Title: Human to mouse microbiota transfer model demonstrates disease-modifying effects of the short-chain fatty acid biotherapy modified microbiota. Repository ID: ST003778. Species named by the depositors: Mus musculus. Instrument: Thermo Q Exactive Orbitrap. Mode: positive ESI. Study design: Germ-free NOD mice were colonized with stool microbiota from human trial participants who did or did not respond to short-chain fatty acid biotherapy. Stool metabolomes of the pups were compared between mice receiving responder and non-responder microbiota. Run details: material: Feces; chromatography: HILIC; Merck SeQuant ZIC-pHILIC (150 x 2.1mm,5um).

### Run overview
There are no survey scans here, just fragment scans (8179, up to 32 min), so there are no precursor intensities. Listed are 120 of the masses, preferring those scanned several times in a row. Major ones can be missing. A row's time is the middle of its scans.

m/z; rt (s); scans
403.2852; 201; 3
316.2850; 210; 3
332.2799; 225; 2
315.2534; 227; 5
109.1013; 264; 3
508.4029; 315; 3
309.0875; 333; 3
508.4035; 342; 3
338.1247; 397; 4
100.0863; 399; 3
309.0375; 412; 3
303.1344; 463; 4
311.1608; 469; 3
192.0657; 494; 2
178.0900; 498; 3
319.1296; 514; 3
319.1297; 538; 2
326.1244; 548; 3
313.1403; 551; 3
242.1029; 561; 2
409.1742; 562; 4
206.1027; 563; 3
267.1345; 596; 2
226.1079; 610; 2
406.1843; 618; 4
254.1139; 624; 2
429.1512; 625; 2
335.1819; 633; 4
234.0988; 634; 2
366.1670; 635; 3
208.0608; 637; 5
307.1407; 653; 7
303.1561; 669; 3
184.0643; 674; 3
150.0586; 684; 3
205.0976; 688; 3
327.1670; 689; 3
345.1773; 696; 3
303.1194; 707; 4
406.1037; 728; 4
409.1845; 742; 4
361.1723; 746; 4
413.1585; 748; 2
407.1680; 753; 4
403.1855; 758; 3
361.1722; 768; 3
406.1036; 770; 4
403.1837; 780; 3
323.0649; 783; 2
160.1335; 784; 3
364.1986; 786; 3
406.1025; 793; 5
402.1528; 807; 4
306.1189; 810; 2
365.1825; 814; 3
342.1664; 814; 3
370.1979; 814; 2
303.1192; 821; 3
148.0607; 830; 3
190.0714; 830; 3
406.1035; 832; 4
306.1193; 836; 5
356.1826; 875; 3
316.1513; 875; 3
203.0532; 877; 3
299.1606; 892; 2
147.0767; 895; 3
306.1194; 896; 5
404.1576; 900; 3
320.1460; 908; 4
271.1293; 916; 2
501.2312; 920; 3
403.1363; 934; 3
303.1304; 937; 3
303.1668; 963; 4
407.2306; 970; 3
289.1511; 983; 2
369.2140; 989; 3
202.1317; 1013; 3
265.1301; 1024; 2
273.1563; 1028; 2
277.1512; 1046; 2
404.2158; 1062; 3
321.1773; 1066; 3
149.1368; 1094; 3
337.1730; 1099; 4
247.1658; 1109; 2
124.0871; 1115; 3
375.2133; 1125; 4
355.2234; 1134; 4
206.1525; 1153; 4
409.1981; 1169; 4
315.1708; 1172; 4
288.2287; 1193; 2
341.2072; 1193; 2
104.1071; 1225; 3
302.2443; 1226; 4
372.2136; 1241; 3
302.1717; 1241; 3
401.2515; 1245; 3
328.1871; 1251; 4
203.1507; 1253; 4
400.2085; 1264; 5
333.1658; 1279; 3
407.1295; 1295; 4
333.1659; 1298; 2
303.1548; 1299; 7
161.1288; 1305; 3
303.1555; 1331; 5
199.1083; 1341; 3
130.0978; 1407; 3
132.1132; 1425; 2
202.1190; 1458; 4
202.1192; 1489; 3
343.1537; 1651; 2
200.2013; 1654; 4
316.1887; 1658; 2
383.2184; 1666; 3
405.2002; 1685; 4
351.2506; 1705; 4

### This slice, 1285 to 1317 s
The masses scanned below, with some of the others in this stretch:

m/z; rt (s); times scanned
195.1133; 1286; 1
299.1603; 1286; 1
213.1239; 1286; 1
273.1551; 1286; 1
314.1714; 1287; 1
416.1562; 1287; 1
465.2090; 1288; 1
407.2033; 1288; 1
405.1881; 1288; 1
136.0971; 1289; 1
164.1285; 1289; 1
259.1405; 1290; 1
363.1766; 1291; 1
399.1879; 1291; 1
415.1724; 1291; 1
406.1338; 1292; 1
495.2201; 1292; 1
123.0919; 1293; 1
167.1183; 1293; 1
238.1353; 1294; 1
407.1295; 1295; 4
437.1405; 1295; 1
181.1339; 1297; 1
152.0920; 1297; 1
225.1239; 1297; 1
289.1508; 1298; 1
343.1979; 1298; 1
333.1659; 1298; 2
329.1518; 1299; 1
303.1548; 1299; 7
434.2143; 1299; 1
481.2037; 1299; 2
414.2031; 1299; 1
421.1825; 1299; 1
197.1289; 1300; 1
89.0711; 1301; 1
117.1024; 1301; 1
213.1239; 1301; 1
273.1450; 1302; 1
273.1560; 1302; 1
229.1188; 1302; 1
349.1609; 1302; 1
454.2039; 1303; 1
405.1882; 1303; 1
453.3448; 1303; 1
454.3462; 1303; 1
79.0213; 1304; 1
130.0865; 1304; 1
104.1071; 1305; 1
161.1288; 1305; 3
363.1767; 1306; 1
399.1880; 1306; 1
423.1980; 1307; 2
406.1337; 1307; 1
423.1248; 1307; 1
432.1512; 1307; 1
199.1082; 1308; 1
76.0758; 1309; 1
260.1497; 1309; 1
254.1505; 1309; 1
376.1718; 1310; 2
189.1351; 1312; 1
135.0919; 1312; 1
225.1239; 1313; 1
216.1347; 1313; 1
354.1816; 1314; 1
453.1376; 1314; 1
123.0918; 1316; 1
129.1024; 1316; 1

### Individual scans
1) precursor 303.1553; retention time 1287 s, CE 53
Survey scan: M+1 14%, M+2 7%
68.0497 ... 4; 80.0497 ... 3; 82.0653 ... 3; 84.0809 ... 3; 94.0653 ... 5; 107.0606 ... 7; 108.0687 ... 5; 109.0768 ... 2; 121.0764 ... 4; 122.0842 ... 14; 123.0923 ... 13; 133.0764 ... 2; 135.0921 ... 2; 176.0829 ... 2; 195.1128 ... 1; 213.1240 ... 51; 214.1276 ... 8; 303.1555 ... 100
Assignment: Tentative composition C13H23N2O6+.
Peak formulas, by exact mass: 68.0497 C4H6N+; 80.0497 C5H6N+; 82.0653 C5H8N+; 84.0809 C5H10N+; 94.0653 C6H8N+; 107.0606 C6H7N2+; 121.0764 C7H9N2+; 122.0842 C7H10N2+•; 123.0923 C7H11N2+; 135.0921 C8H11N2+; 213.1240 C10H17N2O3+ (loss of C3H6O3); 303.1555 C13H23N2O6+ (precursor)

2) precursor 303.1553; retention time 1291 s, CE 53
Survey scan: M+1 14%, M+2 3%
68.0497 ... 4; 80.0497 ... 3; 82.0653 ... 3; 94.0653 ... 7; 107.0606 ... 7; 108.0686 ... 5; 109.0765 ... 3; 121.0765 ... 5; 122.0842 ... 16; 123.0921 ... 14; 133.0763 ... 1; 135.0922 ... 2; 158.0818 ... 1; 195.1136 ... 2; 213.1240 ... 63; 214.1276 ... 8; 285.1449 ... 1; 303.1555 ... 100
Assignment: Tentative composition C13H23N2O6+.
Peak formulas, by exact mass: 68.0497 C4H6N+; 80.0497 C5H6N+; 82.0653 C5H8N+; 94.0653 C6H8N+; 107.0606 C6H7N2+; 109.0765 C6H9N2+; 121.0765 C7H9N2+; 122.0842 C7H10N2+•; 123.0921 C7H11N2+; 213.1240 C10H17N2O3+ (loss of C3H6O3); 303.1555 C13H23N2O6+ (precursor)

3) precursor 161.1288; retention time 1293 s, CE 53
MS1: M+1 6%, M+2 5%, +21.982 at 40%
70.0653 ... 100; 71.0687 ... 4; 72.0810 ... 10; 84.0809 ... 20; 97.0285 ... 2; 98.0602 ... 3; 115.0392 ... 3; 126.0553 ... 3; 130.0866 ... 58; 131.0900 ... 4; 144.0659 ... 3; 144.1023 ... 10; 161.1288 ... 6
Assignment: Ion formula C7H17N2O2+; adduct and structure open. Likely class: Carboxylic acids and derivatives.
Peak formulas, by exact mass: 70.0653 C4H8N+ (loss of C3H9NO2); 72.0810 C4H10N+ (loss of C3H7NO2); 84.0809 C5H10N+ (loss of C2H7NO2); 130.0866 C6H12NO2+ (loss of CH5N); 144.1023 C7H14NO2+ (loss of NH3); 161.1288 C7H17N2O2+ (precursor)

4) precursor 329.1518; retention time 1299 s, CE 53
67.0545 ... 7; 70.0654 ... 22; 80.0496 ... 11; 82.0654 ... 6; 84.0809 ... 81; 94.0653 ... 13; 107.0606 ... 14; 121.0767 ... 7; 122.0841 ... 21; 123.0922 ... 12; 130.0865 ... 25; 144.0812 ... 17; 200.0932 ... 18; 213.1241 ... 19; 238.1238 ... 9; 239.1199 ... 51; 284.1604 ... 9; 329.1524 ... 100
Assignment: By mass alone: 144.0812 C10H10N+, 130.0865 C6H12NO2+, 123.0922 C7H11N2+, 121.0767 C7H9N2+, 107.0606 C6H7N2+, 94.0653 C6H8N+, 84.0809 C5H10N+, 82.0654 C5H8N+, 80.0496 C5H6N+, 70.0654 C4H8N+, 67.0545 C5H7+. Possible markers: 84.0809 (lysine or pipecolate immonium), 70.0654 (proline immonium). The spectrum may be mixed.

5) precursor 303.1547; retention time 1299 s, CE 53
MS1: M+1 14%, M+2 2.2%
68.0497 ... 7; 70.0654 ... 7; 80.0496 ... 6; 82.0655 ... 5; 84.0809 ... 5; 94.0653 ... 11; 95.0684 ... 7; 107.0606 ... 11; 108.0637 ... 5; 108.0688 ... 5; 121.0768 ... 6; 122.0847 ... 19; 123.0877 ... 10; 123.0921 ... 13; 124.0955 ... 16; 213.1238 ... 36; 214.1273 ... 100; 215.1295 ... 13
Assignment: Precursor loses C6H12O6 to 123.0921. By mass alone: 123.0921 C7H11N2+, 107.0606 C6H7N2+, 94.0653 C6H8N+, 84.0809 C5H10N+, 80.0496 C5H6N+, 70.0654 C4H8N+, 68.0497 C4H6N+.

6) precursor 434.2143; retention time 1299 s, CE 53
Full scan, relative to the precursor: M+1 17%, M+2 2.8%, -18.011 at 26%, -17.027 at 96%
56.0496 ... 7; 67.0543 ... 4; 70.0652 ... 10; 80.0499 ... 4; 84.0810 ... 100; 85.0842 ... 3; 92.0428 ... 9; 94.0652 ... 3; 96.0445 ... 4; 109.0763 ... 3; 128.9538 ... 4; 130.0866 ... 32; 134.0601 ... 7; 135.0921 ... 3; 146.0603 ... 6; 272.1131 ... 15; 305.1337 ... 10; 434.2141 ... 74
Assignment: Candidate ion formulas, none certain: C18H32N3O9+, score 0.70. Top candidate: [M+H]+ of C18H31N3O9. If C18H32N3O9+: fragment formulas: 272.1131 C12H18NO6+, 146.0603 C9H8NO+, 134.0601 C8H8NO+, 130.0866 C6H12NO2+, 84.0810 C5H10N+, 80.0499 C5H6N+, 70.0652 C4H8N+, 67.0543 C5H7+, 56.0496 C3H6N+.

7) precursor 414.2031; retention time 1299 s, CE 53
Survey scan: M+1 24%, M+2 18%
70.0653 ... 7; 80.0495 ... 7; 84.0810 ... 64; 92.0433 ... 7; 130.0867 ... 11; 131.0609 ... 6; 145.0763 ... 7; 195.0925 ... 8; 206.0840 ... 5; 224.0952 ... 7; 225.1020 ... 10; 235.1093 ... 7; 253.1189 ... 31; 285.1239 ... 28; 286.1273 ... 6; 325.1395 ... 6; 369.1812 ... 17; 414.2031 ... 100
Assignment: Precursor loses CH3NO to 369.1812. Candidate ion formulas, none certain: C22H28N3O5+, score 0.77. Top candidate: [M+H]+ of C22H27N3O5. If C22H28N3O5+: fragment formulas: 369.1812 C21H25N2O4+, 285.1239 C16H17N2O3+, 253.1189 C12H17N2O4+, 225.1020 C14H13N2O+, 195.0925 C13H11N2+, 145.0763 C9H9N2+, 131.0609 C8H7N2+, 130.0867 C6H12NO2+, 84.0810 C5H10N+, 80.0495 C5H6N+, 70.0653 C4H8N+.

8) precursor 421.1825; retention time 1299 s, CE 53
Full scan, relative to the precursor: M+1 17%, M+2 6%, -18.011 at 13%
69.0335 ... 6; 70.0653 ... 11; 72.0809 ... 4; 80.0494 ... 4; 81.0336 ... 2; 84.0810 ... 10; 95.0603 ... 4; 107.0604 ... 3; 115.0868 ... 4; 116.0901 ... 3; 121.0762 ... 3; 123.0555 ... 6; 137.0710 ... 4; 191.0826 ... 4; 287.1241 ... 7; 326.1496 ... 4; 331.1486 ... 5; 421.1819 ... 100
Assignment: Candidate ion formulas, none certain: C17H29N2O10+, score 0.80. Top candidate: [M+H]+ of C17H28N2O10. If C17H29N2O10+: fragments: 287.1241 C12H19N2O6+, 191.0826 C10H11N2O2+, 137.0710 C7H9N2O+, 123.0555 C6H7N2O+, 121.0762 C7H9N2+, 115.0868 C5H11N2O+, 107.0604 C6H7N2+, 95.0603 C5H7N2+, 84.0810 C5H10N+, 81.0336 C5H5O+, 80.0494 C5H6N+, 72.0809 C4H10N+, 70.0653 C4H8N+, 69.0335 C4H5O+.

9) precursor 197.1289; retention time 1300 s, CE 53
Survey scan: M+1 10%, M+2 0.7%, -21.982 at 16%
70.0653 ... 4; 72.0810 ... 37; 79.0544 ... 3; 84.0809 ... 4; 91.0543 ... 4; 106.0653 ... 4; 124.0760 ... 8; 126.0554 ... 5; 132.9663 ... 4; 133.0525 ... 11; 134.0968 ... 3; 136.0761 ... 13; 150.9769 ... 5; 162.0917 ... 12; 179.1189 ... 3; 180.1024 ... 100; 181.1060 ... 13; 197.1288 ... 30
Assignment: Ion formula C10H17N2O2+; adduct and structure open.
Peak formulas, by exact mass: 72.0810 C4H10N+; 124.0760 C7H10NO+ (loss of C3H7NO); 126.0554 C6H8NO2+ (loss of C4H9N); 133.0525 C8H7NO+•; 136.0761 C8H10NO+ (loss of C2H7NO); 162.0917 C10H12NO+ (loss of H2O + NH3); 180.1024 C10H14NO2+ (loss of NH3); 197.1288 C10H17N2O2+ (precursor)

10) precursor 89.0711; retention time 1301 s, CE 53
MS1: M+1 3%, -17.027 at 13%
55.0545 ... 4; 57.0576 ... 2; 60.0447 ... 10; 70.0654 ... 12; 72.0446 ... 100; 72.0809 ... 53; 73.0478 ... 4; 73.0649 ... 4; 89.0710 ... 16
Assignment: Ion C3H9N2O+, likely [M+H]+ of C3H8N2O; structure open.
Peak formulas, by exact mass: 60.0447 C2H6NO+ (loss of CH3N); 72.0446 C3H6NO+ (loss of NH3); 89.0710 C3H9N2O+ (precursor)
Ranked candidates for C3H8N2O [M+H]+: beta-alaninamide, NCCC(N)=O (0.19); not listed (0.81)

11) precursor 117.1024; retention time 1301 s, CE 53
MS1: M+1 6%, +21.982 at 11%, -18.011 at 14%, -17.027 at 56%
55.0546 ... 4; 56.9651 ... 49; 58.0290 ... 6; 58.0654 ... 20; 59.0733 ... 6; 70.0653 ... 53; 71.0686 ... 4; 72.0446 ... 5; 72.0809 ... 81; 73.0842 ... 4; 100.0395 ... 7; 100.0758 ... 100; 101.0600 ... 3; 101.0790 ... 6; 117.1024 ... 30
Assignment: Ion formula C5H13N2O+; adduct and structure open.
Peak formulas, by exact mass: 58.0290 C2H4NO+ (loss of C3H9N); 58.0654 C3H8N+ (loss of C2H5NO); 70.0653 C4H8N+ (loss of CH5NO); 72.0446 C3H6NO+ (loss of C2H7N); 72.0809 C4H10N+ (loss of CH3NO); 100.0758 C5H10NO+ (loss of NH3); 117.1024 C5H13N2O+ (precursor)
Ranked candidates for C5H12N2O [M+H]+: N-monoacetylalkane-alpha,omega-diamine, CC(=O)NCCCN (0.10); not listed (0.90)

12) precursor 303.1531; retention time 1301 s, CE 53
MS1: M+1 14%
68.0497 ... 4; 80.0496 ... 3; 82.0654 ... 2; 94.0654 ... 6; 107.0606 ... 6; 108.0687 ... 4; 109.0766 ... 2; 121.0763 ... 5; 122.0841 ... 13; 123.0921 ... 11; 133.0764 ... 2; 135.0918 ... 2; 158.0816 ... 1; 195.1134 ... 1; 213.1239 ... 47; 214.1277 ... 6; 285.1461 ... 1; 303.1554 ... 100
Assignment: By mass alone: 123.0921 C7H11N2+, 121.0763 C7H9N2+, 107.0606 C6H7N2+, 94.0654 C6H8N+, 82.0654 C5H8N+, 80.0496 C5H6N+, 68.0497 C4H6N+.

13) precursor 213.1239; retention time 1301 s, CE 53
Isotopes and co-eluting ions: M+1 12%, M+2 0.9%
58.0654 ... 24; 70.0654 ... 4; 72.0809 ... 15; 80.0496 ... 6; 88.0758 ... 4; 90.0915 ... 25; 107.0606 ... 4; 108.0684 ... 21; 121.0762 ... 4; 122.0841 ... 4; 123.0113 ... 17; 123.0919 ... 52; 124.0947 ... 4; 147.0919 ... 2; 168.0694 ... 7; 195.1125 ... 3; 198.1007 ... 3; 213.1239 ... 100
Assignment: Tentative composition C10H17N2O3+.
Peak formulas, by exact mass: 58.0654 C3H8N+; 70.0654 C4H8N+; 72.0809 C4H10N+; 80.0496 C5H6N+; 88.0758 C4H10NO+; 90.0915 C4H12NO+; 107.0606 C6H7N2+; 108.0684 C6H8N2+•; 121.0762 C7H9N2+ (loss of C3H8O3); 123.0919 C7H11N2+ (loss of C3H6O3); 147.0919 C9H11N2+; 195.1125 C10H15N2O2+ (loss of H2O); 213.1239 C10H17N2O3+ (precursor)

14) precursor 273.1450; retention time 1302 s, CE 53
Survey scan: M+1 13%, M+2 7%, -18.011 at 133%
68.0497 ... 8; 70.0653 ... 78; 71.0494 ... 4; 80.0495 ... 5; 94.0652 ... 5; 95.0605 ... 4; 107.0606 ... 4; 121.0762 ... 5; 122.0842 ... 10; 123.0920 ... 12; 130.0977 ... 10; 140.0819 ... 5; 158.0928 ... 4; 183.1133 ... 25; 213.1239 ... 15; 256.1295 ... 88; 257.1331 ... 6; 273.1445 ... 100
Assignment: Tentative composition C12H21N2O5+. The call may need more than this one scan.
Peak formulas, by exact mass: 68.0497 C4H6N+; 70.0653 C4H8N+; 71.0494 C4H7O+; 80.0495 C5H6N+; 94.0652 C6H8N+; 95.0605 C5H7N2+; 107.0606 C6H7N2+; 121.0762 C7H9N2+; 122.0842 C7H10N2+•; 123.0920 C7H11N2+; 183.1133 C9H15N2O2+ (loss of C3H6O3); 213.1239 C10H17N2O3+ (loss of C2H4O2); 273.1445 C12H21N2O5+ (precursor)

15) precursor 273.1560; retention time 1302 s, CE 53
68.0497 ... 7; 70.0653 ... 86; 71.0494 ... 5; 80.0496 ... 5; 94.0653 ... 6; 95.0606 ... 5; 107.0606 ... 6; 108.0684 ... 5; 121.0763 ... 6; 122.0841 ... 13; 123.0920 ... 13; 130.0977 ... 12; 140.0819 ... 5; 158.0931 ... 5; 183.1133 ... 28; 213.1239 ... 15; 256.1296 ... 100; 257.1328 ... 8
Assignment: Precursor loses NH3 to 256.1296. Candidate ion formulas, none certain: C11H21N4O4+, score 0.98. Top candidate: [M+H]+ of C11H20N4O4. If C11H21N4O4+: assigned ions: 256.1296 C11H18N3O4+, 213.1239 C10H17N2O3+, 183.1133 C9H15N2O2+, 158.0931 C6H12N3O2+, 140.0819 C6H10N3O+, 130.0977 C5H12N3O+, 123.0920 C7H11N2+, 121.0763 C7H9N2+, 107.0606 C6H7N2+, 95.0606 C5H7N2+, 94.0653 C6H8N+, 80.0496 C5H6N+, 71.0494 C4H7O+, 70.0653 C4H8N+, 68.0497 C4H6N+. The spectrum may be mixed.

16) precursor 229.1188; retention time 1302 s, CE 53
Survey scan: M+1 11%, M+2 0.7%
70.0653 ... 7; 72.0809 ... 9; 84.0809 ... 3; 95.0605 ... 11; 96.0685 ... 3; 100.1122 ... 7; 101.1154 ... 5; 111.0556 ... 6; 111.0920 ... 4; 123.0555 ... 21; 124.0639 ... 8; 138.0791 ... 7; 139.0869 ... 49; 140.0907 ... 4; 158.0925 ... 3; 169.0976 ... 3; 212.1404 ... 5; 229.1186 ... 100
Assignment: Ion formula C10H17N2O4+; adduct and structure open.
Peak formulas, by exact mass: 70.0653 C4H8N+; 72.0809 C4H10N+; 84.0809 C5H10N+; 95.0605 C5H7N2+; 100.1122 C6H14N+; 111.0556 C5H7N2O+; 111.0920 C6H11N2+; 123.0555 C6H7N2O+; 124.0639 C6H8N2O+•; 138.0791 C7H10N2O+•; 139.0869 C7H11N2O+ (loss of C3H6O3); 169.0976 C8H13N2O2+ (loss of C2H4O2); 229.1186 C10H17N2O4+ (precursor)

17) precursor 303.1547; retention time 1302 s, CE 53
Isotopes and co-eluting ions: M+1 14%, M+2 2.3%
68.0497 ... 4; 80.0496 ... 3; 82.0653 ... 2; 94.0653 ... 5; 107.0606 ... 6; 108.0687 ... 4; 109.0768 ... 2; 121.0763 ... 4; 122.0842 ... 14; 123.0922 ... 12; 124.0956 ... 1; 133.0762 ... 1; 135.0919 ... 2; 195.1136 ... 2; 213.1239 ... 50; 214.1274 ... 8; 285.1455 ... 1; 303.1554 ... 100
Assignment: Tentative composition C13H23N2O6+.
Peak formulas, by exact mass: 68.0497 C4H6N+; 80.0496 C5H6N+; 82.0653 C5H8N+; 94.0653 C6H8N+; 107.0606 C6H7N2+; 121.0763 C7H9N2+; 122.0842 C7H10N2+•; 123.0922 C7H11N2+; 213.1239 C10H17N2O3+ (loss of C3H6O3); 303.1554 C13H23N2O6+ (precursor)
Ranked candidates for C13H22N2O6 [M+H]+: CC(c1cnc(CC(O)C(O)CO)cn1)C(O)C(O)CO (0.21); CC(C(O)CO)C(O)c1cnc(CC(O)C(O)CO)cn1 (0.07); CC(Cc1cnc(C(O)C(O)C(O)CO)cn1)C(O)CO (0.06); not listed (0.66)

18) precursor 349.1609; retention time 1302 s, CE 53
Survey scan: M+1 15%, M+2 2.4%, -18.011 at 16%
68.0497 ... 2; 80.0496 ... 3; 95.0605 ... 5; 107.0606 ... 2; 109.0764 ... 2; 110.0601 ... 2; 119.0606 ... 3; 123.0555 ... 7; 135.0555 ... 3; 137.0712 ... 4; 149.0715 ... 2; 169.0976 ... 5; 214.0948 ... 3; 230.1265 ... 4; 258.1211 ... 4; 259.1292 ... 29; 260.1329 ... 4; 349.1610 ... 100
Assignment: Tentative composition C14H25N2O8+.
Peak formulas, by exact mass: 68.0497 C4H6N+; 80.0496 C5H6N+; 95.0605 C5H7N2+; 107.0606 C6H7N2+; 109.0764 C6H9N2+; 110.0601 C6H8NO+; 119.0606 C7H7N2+; 123.0555 C6H7N2O+; 135.0555 C7H7N2O+; 137.0712 C7H9N2O+; 149.0715 C8H9N2O+; 169.0976 C8H13N2O2+; 258.1211 C11H18N2O5+•; 259.1292 C11H19N2O5+ (loss of C3H6O3); 349.1610 C14H25N2O8+ (precursor)

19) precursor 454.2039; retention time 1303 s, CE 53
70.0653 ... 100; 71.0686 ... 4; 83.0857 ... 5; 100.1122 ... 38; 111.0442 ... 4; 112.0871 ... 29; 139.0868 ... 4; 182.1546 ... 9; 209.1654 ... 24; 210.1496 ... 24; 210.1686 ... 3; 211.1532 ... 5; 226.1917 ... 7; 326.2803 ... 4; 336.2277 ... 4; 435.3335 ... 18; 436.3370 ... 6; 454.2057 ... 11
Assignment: Candidate ion formulas, none certain: C17H32N3O11+, score 0.81. Top candidate: [M+H]+ of C17H31N3O11. If C17H32N3O11+: peaks explained: 226.1917 C12H24N3O+, 210.1496 C12H20NO2+, 209.1654 C12H21N2O+, 182.1546 C11H20NO+, 112.0871 C5H10N3+, 111.0442 C6H7O2+, 100.1122 C6H14N+, 83.0857 C6H11+, 70.0653 C4H8N+. The spectrum may be mixed.

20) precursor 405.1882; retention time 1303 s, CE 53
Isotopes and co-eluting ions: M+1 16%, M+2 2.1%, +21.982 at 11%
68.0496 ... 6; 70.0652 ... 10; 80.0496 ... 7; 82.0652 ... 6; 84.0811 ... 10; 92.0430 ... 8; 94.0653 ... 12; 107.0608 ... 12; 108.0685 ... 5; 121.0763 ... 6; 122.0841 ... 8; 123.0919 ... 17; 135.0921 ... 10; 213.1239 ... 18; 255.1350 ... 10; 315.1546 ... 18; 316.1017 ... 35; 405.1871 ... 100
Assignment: By mass alone: 135.0921 C8H11N2+, 123.0919 C7H11N2+, 121.0763 C7H9N2+, 107.0608 C6H7N2+, 94.0653 C6H8N+, 84.0811 C5H10N+, 82.0652 C5H8N+, 80.0496 C5H6N+, 70.0652 C4H8N+, 68.0496 C4H6N+. Possible markers: 84.0811 (lysine or pipecolate immonium), 70.0652 (proline immonium).

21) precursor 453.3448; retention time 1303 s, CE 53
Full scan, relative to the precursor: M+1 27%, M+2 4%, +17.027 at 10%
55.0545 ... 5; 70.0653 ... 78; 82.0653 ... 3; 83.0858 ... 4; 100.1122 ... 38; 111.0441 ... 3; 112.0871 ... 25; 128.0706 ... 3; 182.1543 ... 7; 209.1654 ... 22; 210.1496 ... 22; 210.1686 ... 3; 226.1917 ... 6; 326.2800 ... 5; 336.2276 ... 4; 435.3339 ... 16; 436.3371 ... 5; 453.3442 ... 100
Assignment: Tentative composition C24H45N4O4+.
Peak formulas, by exact mass: 55.0545 C4H7+; 70.0653 C4H8N+; 83.0858 C6H11+; 100.1122 C6H14N+; 111.0441 C6H7O2+; 112.0871 C5H10N3+; 128.0706 C6H10NO2+; 182.1543 C11H20NO+; 209.1654 C12H21N2O+; 210.1496 C12H20NO2+; 226.1917 C12H24N3O+; 326.2800 C18H36N3O2+; 336.2276 C18H30N3O3+; 435.3339 C24H43N4O3+ (loss of H2O); 453.3442 C24H45N4O4+ (precursor)

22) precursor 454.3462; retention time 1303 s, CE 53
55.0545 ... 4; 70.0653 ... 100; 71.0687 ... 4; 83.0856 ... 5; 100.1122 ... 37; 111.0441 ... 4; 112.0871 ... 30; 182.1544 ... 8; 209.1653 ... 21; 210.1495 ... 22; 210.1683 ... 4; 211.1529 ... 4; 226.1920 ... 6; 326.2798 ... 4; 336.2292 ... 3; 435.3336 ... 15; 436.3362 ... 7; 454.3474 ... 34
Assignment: Tentative composition C24H45N4O4+. What was isolated is the M+1 isotope of that ion. The spectrum may be mixed.

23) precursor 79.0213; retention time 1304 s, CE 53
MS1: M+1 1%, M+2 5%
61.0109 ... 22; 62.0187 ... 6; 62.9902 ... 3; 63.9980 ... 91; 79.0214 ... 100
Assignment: C2H6OS, seen as [M+H]+; assigned to Dimethyl sulfoxide, C[S+](C)[O-].
Peak formulas, by exact mass: 61.0109 C2H5S+ (loss of H2O); 79.0214 C2H7OS+ (precursor)
Ranked candidates for C2H6OS [M+H]+: Dimethyl sulfoxide, C[S+](C)[O-] (0.90); not listed (0.10)

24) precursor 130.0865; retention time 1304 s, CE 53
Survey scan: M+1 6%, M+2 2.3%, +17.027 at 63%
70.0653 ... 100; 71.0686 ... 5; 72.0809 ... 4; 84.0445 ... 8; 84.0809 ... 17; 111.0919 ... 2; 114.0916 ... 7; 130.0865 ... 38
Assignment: Ion formula C6H12NO2+; adduct and structure open.
Peak formulas, by exact mass: 70.0653 C4H8N+ (loss of C2H4O2); 84.0445 C4H6NO+ (loss of C2H6O); 84.0809 C5H10N+ (loss of CH2O2); 130.0865 C6H12NO2+ (precursor)

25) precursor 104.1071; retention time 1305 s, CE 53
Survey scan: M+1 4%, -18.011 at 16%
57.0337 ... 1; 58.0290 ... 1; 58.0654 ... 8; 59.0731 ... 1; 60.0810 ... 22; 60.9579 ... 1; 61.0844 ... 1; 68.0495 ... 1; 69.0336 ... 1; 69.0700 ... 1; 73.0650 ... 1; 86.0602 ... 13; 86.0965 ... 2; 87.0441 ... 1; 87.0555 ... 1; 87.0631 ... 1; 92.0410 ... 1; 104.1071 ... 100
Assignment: Tentatively Choline, C[N+](C)(C)CCO or a related isomer (C5H14NO, [M]+).
Peak formulas, by exact mass: 57.0337 C3H5O+; 58.0654 C3H8N+ (loss of C2H6O); 60.0810 C3H10N+ (loss of C2H4O); 69.0700 C5H9+ (loss of H2O + NH3); 86.0965 C5H12N+ (loss of H2O); 104.1071 C5H14NO+ (precursor)
Ranked candidates for C5H14NO [M]+: Choline, C[N+](C)(C)CCO (0.45); not listed (0.55)

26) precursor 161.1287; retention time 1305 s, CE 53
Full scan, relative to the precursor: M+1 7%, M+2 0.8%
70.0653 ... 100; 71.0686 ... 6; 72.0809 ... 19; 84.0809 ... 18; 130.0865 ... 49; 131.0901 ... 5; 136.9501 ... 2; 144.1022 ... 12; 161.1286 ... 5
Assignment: Ion formula C7H17N2O2+; adduct and structure open. Likely class: Carboxylic acids and derivatives.
Peak formulas, by exact mass: 70.0653 C4H8N+ (loss of C3H9NO2); 72.0809 C4H10N+ (loss of C3H7NO2); 84.0809 C5H10N+ (loss of C2H7NO2); 130.0865 C6H12NO2+ (loss of CH5N); 144.1022 C7H14NO2+ (loss of NH3); 161.1286 C7H17N2O2+ (precursor)

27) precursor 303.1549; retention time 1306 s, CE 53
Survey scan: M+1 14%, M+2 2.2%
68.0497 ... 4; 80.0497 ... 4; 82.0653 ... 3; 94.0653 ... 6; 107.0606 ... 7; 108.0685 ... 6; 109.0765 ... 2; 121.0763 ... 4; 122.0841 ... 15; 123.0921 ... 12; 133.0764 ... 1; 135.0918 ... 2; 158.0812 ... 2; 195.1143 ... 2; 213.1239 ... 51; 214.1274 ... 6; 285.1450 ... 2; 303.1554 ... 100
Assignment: Tentative composition C13H23N2O6+.
Peak formulas, by exact mass: 68.0497 C4H6N+; 80.0497 C5H6N+; 82.0653 C5H8N+; 94.0653 C6H8N+; 107.0606 C6H7N2+; 108.0685 C6H8N2+•; 109.0765 C6H9N2+; 121.0763 C7H9N2+; 122.0841 C7H10N2+•; 123.0921 C7H11N2+; 213.1239 C10H17N2O3+ (loss of C3H6O3); 303.1554 C13H23N2O6+ (precursor)
Ranked candidates for C13H22N2O6 [M+H]+: CC(c1cnc(CC(O)C(O)CO)cn1)C(O)C(O)CO (0.21); CC(C(O)CO)C(O)c1cnc(CC(O)C(O)CO)cn1 (0.07); CC(Cc1cnc(C(O)C(O)C(O)CO)cn1)C(O)CO (0.06); not listed (0.66)

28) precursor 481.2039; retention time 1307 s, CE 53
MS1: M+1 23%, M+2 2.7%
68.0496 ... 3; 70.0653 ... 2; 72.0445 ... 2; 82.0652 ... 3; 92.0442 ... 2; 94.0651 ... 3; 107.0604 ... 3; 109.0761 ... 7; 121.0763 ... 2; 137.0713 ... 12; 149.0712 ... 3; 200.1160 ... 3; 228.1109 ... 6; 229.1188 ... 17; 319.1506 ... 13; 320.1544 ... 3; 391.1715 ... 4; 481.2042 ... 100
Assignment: Precursor loses C6H10O5 to 319.1506. Candidate ion formulas, none certain: C19H33N2O12+, score 0.89. Top candidate: [M+H]+ of C19H32N2O12. If C19H33N2O12+: fragment formulas: 391.1715 C16H27N2O9+, 319.1506 C13H23N2O7+, 229.1188 C10H17N2O4+, 149.0712 C8H9N2O+, 137.0713 C7H9N2O+, 121.0763 C7H9N2+, 109.0761 C6H9N2+, 107.0604 C6H7N2+, 94.0651 C6H8N+, 82.0652 C5H8N+, 72.0445 C3H6NO+, 70.0653 C4H8N+, 68.0496 C4H6N+.

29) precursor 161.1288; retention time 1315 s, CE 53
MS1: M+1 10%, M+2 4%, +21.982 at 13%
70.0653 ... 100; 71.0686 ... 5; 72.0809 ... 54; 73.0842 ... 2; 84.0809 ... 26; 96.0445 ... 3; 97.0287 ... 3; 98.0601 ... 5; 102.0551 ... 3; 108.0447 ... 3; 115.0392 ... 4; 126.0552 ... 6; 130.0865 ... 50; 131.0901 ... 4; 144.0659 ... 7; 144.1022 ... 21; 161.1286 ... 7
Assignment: Ion formula C7H17N2O2+; adduct and structure open. Likely class: Carboxylic acids and derivatives.
Peak formulas, by exact mass: 70.0653 C4H8N+ (loss of C3H9NO2); 72.0809 C4H10N+ (loss of C3H7NO2); 84.0809 C5H10N+ (loss of C2H7NO2); 98.0601 C5H8NO+; 130.0865 C6H12NO2+ (loss of CH5N); 144.1022 C7H14NO2+ (loss of NH3); 161.1286 C7H17N2O2+ (precursor)

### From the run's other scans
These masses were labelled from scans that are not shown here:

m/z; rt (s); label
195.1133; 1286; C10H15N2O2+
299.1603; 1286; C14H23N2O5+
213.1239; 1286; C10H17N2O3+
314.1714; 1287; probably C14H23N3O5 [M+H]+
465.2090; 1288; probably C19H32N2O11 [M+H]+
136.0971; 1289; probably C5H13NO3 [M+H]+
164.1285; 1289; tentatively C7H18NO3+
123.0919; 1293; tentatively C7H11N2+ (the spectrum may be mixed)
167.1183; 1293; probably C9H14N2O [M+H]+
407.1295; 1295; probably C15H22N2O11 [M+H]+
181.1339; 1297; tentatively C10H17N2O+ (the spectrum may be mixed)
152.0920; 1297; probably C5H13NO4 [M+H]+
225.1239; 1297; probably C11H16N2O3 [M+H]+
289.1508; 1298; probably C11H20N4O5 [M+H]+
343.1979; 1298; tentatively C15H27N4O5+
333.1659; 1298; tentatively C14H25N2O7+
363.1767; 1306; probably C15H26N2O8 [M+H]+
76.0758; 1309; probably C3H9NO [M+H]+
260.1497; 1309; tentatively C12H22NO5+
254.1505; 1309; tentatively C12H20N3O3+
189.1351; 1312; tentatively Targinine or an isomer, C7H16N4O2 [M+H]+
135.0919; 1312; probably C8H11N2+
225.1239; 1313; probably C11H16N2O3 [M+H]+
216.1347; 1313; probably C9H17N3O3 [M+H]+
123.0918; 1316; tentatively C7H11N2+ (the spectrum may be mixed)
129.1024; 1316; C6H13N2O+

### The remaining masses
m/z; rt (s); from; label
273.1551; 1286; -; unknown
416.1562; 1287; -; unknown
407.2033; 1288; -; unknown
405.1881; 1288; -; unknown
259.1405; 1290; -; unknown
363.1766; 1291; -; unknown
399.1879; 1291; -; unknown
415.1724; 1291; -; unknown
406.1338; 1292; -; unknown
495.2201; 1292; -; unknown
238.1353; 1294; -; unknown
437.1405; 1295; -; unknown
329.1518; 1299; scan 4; unknown
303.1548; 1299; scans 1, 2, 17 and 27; tentatively C13H23N2O6+
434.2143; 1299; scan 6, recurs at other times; unknown (perhaps background, or a peak's tail)
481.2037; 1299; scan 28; unknown
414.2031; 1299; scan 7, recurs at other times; unknown (perhaps background, or a peak's tail)
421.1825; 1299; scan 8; unknown
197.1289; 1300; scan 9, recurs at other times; C10H17N2O2+ (perhaps background, or a peak's tail)
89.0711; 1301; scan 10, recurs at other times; probably C3H8N2O [M+H]+ (perhaps background, or a peak's tail)
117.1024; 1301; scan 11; C5H13N2O+
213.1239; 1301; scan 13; tentatively C10H17N2O3+
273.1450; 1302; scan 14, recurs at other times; tentatively C12H21N2O5+ (perhaps background, or a peak's tail)
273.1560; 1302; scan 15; unknown
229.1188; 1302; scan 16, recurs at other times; C10H17N2O4+ (perhaps background, or a peak's tail)
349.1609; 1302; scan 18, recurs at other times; tentatively C14H25N2O8+ (perhaps background, or a peak's tail)
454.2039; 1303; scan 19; unknown
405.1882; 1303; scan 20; unknown
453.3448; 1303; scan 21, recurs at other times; tentatively C24H45N4O4+ (perhaps background, or a peak's tail)
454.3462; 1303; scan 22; perhaps an isotope peak of C24H45N4O4+
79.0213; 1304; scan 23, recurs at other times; Dimethyl sulfoxide, C2H6OS [M+H]+, usually a lab contaminant (perhaps background, or a peak's tail)
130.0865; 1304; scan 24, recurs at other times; C6H12NO2+ (perhaps background, or a peak's tail)
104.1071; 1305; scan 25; tentatively Choline or an isomer, C5H14NO [M]+
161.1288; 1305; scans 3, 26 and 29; C7H17N2O2+
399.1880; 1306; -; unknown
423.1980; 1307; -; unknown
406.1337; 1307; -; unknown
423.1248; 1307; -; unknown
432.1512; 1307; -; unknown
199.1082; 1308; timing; probably [M+H-NH3]+ of the molecule that gives 216.1347 (C9H17N3O3)
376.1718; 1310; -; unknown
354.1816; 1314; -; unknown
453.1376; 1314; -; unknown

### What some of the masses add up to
- At 1313 s, 2 masses probably come from one molecule, C9H17N3O3: 216.1347 [M+H]+ and 199.1082 [M+H-NH3]+.